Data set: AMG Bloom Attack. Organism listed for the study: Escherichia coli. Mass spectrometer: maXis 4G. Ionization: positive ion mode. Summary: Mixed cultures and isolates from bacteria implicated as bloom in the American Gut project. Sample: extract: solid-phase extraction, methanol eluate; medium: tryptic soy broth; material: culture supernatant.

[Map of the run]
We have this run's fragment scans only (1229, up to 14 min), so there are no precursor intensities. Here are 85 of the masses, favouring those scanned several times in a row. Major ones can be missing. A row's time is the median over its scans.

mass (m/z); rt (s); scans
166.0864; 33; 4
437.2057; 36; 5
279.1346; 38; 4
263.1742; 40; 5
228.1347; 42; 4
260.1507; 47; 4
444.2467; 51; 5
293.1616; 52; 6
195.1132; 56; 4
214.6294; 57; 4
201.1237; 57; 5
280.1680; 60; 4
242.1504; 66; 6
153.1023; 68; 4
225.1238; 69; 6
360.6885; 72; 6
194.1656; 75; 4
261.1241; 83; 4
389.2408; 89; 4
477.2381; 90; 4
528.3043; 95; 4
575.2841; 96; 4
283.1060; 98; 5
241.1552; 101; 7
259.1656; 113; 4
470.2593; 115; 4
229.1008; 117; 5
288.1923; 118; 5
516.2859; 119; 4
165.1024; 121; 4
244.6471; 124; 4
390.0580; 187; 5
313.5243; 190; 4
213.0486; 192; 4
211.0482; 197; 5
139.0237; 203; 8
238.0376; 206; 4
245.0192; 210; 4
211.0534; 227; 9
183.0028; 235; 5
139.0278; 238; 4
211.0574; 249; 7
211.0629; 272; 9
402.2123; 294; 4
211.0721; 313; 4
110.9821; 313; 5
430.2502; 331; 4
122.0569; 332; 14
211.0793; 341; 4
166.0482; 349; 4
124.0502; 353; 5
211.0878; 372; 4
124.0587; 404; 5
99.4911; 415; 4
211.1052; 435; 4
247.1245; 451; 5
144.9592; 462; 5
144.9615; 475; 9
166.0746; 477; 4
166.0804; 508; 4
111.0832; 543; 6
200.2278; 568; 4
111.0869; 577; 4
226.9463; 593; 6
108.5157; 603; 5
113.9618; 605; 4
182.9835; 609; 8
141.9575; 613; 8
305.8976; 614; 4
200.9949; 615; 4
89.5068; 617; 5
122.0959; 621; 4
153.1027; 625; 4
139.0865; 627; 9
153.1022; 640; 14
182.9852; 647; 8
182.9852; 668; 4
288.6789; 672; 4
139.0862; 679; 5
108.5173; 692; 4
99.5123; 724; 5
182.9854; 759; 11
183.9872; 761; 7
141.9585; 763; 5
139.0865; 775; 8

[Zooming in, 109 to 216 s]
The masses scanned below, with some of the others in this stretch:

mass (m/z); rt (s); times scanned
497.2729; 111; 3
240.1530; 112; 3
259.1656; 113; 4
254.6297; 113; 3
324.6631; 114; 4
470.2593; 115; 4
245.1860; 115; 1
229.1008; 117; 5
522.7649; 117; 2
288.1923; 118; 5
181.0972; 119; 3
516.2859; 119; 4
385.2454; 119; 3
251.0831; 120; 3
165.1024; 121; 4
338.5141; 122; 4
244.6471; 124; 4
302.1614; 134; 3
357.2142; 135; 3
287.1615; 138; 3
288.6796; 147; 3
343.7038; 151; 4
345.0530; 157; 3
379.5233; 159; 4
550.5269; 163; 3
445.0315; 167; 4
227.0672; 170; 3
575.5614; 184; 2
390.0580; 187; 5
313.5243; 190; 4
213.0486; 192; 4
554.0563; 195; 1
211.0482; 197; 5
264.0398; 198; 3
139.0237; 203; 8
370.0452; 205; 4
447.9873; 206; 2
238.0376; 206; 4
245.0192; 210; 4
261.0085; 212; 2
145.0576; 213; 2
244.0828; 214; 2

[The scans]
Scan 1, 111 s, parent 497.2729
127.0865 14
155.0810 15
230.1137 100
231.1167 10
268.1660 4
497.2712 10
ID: Tentatively CCC(C)C(NC(=O)C1CCCN1C(=O)CN)C(=O)N1CCCC1C(=O)NC(CC(N)=O)C(=O)O or a related isomer (C22H36N6O7, [M+H]+). (p = 0.52). Class: Polypeptides.
Assigned peaks: 497.2712 C22H37N6O7+ (precursor); 268.1660 C13H22N3O3+; 230.1137 C9H16N3O4+; 155.0810 C7H11N2O2+; 127.0865 C6H11N2O+

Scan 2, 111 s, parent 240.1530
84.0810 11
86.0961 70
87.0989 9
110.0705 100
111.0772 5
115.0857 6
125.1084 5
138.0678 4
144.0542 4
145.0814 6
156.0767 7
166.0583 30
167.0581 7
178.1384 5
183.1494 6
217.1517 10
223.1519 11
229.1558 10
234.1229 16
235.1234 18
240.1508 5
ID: By mass alone: 125.1084 C7H13N2+, 86.0961 C5H12N+, 84.0810 C5H10N+. Formula: undetermined. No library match.

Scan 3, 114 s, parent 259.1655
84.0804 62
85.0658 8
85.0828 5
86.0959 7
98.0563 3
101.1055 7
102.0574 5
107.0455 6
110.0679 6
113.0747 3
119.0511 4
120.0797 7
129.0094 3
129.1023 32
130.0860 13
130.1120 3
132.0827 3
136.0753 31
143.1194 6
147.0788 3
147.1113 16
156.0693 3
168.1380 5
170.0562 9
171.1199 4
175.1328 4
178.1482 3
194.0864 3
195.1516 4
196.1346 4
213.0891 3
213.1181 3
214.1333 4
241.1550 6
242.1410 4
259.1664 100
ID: C12H23N2O4+; most likely C12H22N2O4 as [M+H]+. No structure assigned. (p = 0.89).
Candidates for C12H22N2O4 [M+H]+, with the chance of each: CC(=O)CCCC(=O)NC(CCCCN)C(=O)O (in silico) (12%); none of these (88%)
Assigned peaks: 259.1664 C12H23N2O4+ (precursor); 241.1550 C12H21N2O3+; 196.1346 C11H18NO2+; 175.1328 C9H19O3+; 168.1380 C10H18NO+; 147.1113 C6H15N2O2+; 147.0788 C10H11O+; 136.0753 C8H10NO+; 130.0860 C6H12NO2+; 129.1023 C6H13N2O+; 120.0797 C8H10N+; 107.0455 C2H7N2O3+; 101.1055 C5H13N2+; 86.0959 C5H12N+; 85.0658 C5H9O+; 84.0804 C5H10N+

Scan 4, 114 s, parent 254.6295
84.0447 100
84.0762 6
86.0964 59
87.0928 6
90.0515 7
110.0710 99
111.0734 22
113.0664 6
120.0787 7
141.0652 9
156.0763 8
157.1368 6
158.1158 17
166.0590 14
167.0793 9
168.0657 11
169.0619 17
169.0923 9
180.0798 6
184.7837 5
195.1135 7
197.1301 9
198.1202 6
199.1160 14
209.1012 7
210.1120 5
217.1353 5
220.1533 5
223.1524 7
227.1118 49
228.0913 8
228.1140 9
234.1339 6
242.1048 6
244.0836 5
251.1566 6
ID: Formula: undetermined. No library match.

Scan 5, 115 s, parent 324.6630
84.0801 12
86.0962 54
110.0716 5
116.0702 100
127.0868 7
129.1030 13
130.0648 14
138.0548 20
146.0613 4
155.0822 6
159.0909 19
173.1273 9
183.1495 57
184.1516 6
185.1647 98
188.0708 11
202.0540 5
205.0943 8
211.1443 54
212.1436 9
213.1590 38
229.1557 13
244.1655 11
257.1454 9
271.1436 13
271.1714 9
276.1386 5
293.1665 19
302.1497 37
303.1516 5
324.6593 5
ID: By mass alone: 116.0702 C5H10NO2+, 86.0962 C5H12N+, 84.0801 C5H10N+. Formula: undetermined. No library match.

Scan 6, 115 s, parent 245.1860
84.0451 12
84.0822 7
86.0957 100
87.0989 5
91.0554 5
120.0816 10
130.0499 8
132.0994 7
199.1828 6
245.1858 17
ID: [M+H]+ of C12H24N2O3; probably H-Ile-Leu-OH, CCC(C)C(N)C(=O)NC(CC(C)C)C(=O)O or a near isomer. (p = 0.75). Class: Carboxylic acids and derivatives.
Assigned peaks: 245.1858 C12H25N2O3+ (precursor); 130.0499 C5H8NO3+; 120.0816 C8H10N+; 91.0554 C7H7+; 86.0957 C5H12N+; 84.0822 C5H10N+; 84.0451 C4H6NO+

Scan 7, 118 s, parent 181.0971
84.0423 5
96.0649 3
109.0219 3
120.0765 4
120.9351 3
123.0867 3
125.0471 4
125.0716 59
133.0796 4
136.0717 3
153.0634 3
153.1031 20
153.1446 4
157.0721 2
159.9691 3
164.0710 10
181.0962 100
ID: Ion formula C9H13N2O2+; adduct and structure open. This scan alone may not settle the call. (p = 0.90).
Assigned peaks: 181.0962 C9H13N2O2+ (precursor); 164.0710 C9H10NO2+; 153.1031 C8H13N2O+; 125.0716 C6H9N2O+

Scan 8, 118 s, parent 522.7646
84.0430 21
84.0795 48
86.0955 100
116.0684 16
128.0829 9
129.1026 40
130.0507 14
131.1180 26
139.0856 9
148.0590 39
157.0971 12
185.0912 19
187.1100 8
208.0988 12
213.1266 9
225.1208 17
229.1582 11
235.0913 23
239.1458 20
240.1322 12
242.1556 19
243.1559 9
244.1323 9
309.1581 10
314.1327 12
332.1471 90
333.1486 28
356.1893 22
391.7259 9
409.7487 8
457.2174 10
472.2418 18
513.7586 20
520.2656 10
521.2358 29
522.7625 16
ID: By mass alone: 86.0955 C5H12N+, 84.0795 C5H10N+. Formula: undetermined. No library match.

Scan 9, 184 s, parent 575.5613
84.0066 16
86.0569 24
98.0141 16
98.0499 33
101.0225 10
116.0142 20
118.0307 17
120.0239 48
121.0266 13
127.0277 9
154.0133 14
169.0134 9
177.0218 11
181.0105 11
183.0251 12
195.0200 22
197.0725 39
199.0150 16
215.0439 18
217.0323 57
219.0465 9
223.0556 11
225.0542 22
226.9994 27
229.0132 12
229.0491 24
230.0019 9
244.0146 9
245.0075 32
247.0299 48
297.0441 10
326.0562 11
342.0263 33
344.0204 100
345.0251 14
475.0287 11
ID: By mass alone: 154.0133 C6H4NO4+, 84.0066 C3H2NO2+. Formula: undetermined. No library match.

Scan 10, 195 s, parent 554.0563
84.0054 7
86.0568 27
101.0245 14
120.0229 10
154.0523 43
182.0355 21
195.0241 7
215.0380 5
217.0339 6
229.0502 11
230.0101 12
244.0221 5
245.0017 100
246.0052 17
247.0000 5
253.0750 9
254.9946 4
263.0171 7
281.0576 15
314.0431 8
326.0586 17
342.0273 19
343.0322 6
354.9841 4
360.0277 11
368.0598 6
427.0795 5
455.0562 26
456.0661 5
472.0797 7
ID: Candidate ion formulas, none certain: C15H23N3NaO14P2+ 0.08. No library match.

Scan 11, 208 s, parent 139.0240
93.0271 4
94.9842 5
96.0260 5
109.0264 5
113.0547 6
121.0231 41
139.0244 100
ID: Ion formula probably C4H3N4O2+. This scan alone may not settle the call.

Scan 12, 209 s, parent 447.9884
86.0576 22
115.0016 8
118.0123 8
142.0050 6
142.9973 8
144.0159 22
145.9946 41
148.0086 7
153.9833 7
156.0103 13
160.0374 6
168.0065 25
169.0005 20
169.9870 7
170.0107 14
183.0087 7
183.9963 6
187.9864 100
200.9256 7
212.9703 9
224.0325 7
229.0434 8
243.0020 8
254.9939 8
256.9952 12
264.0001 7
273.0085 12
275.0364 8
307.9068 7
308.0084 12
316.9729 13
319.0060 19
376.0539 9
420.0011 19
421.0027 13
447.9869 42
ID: By mass alone: 142.9973 C5H3O5+, 115.0016 C4H3O4+. Formula: undetermined. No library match.

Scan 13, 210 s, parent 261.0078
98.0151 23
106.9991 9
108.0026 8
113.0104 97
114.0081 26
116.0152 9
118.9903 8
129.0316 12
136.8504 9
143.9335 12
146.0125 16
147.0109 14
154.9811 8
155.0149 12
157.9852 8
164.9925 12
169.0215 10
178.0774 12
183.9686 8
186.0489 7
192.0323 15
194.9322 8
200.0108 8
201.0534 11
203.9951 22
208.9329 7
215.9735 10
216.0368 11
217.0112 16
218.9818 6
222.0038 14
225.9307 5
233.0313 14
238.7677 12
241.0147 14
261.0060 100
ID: Formula: undetermined. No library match.

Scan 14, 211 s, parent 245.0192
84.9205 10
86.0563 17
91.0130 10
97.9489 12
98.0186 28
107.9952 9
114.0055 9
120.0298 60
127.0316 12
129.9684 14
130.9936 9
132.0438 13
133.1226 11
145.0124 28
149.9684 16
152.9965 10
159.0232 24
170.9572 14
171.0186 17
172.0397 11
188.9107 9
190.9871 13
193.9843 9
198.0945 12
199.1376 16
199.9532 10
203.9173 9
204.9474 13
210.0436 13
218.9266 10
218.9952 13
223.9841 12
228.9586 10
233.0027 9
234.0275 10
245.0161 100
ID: Mass differences fit 3 H2O to 190.9871, C2H2O3 to 171.0186. Formula: undetermined. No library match.

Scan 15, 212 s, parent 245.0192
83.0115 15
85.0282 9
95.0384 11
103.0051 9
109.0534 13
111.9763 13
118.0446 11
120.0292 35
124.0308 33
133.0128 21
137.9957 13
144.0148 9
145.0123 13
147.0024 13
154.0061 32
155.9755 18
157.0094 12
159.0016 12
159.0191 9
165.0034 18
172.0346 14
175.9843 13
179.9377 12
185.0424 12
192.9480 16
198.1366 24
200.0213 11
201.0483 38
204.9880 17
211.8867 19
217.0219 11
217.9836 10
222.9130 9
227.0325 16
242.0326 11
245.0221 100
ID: Mass differences fit CO to 217.0219, C3H2O3 to 159.0191. Formula: undetermined. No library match.

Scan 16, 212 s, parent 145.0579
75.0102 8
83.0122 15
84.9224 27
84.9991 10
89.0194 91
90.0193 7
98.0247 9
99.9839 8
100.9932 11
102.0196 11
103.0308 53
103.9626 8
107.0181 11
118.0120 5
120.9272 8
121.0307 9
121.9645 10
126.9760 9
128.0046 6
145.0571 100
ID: Formula: undetermined. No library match.

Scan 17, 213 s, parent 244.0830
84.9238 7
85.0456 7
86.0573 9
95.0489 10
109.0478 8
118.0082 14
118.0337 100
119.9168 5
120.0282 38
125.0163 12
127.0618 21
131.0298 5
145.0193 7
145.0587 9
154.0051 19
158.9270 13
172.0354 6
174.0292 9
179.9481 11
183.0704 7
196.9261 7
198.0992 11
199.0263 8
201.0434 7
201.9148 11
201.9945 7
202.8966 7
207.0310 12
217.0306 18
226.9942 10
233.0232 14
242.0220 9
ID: By mass alone: 109.0478 C3H9O4+. Formula: undetermined. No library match.

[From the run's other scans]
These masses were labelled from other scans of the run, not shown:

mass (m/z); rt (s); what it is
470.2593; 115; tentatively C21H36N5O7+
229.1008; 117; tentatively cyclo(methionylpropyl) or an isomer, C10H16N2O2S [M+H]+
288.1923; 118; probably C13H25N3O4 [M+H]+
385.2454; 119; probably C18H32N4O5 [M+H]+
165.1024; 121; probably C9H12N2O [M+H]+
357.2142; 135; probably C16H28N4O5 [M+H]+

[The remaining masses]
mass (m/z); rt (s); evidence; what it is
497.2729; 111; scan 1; tentatively CCC(C)C(NC(=O)C1CCCN1C(=O)CN)C(=O)N1CCCC1C(=O)NC(CC(N)=O)C(=O)O or an isomer, C22H36N6O7 [M+H]+
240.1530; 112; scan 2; no label
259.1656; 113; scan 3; probably C12H22N2O4 [M+H]+
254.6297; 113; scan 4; no label
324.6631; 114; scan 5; no label
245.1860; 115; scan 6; likely H-Ile-Leu-OH or an isomer, C12H24N2O3 [M+H]+
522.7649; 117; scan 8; no label
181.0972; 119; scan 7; probably C9H13N2O2+
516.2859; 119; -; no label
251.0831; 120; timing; probably [M+Na]+ of the molecule that gives 229.1008 (tentatively cyclo(methionylpropyl) or an isomer)
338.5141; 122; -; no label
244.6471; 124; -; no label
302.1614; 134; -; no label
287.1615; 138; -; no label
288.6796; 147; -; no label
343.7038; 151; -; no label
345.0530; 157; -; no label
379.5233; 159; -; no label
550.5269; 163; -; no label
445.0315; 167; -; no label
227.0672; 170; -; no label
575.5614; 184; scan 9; no label
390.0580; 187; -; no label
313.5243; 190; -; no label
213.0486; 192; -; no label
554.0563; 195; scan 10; no label
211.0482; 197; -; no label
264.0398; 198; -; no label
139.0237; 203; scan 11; tentatively C4H3N4O2+
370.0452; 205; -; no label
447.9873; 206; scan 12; no label
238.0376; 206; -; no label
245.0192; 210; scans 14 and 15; no label
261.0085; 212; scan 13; no label
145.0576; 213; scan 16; no label
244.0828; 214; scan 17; no label

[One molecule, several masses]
- At 117 s, 2 masses probably come from one molecule, tentatively cyclo(methionylpropyl) or an isomer (C10H16N2O2S): 229.1008 [M+H]+ and 251.0831 [M+Na]+.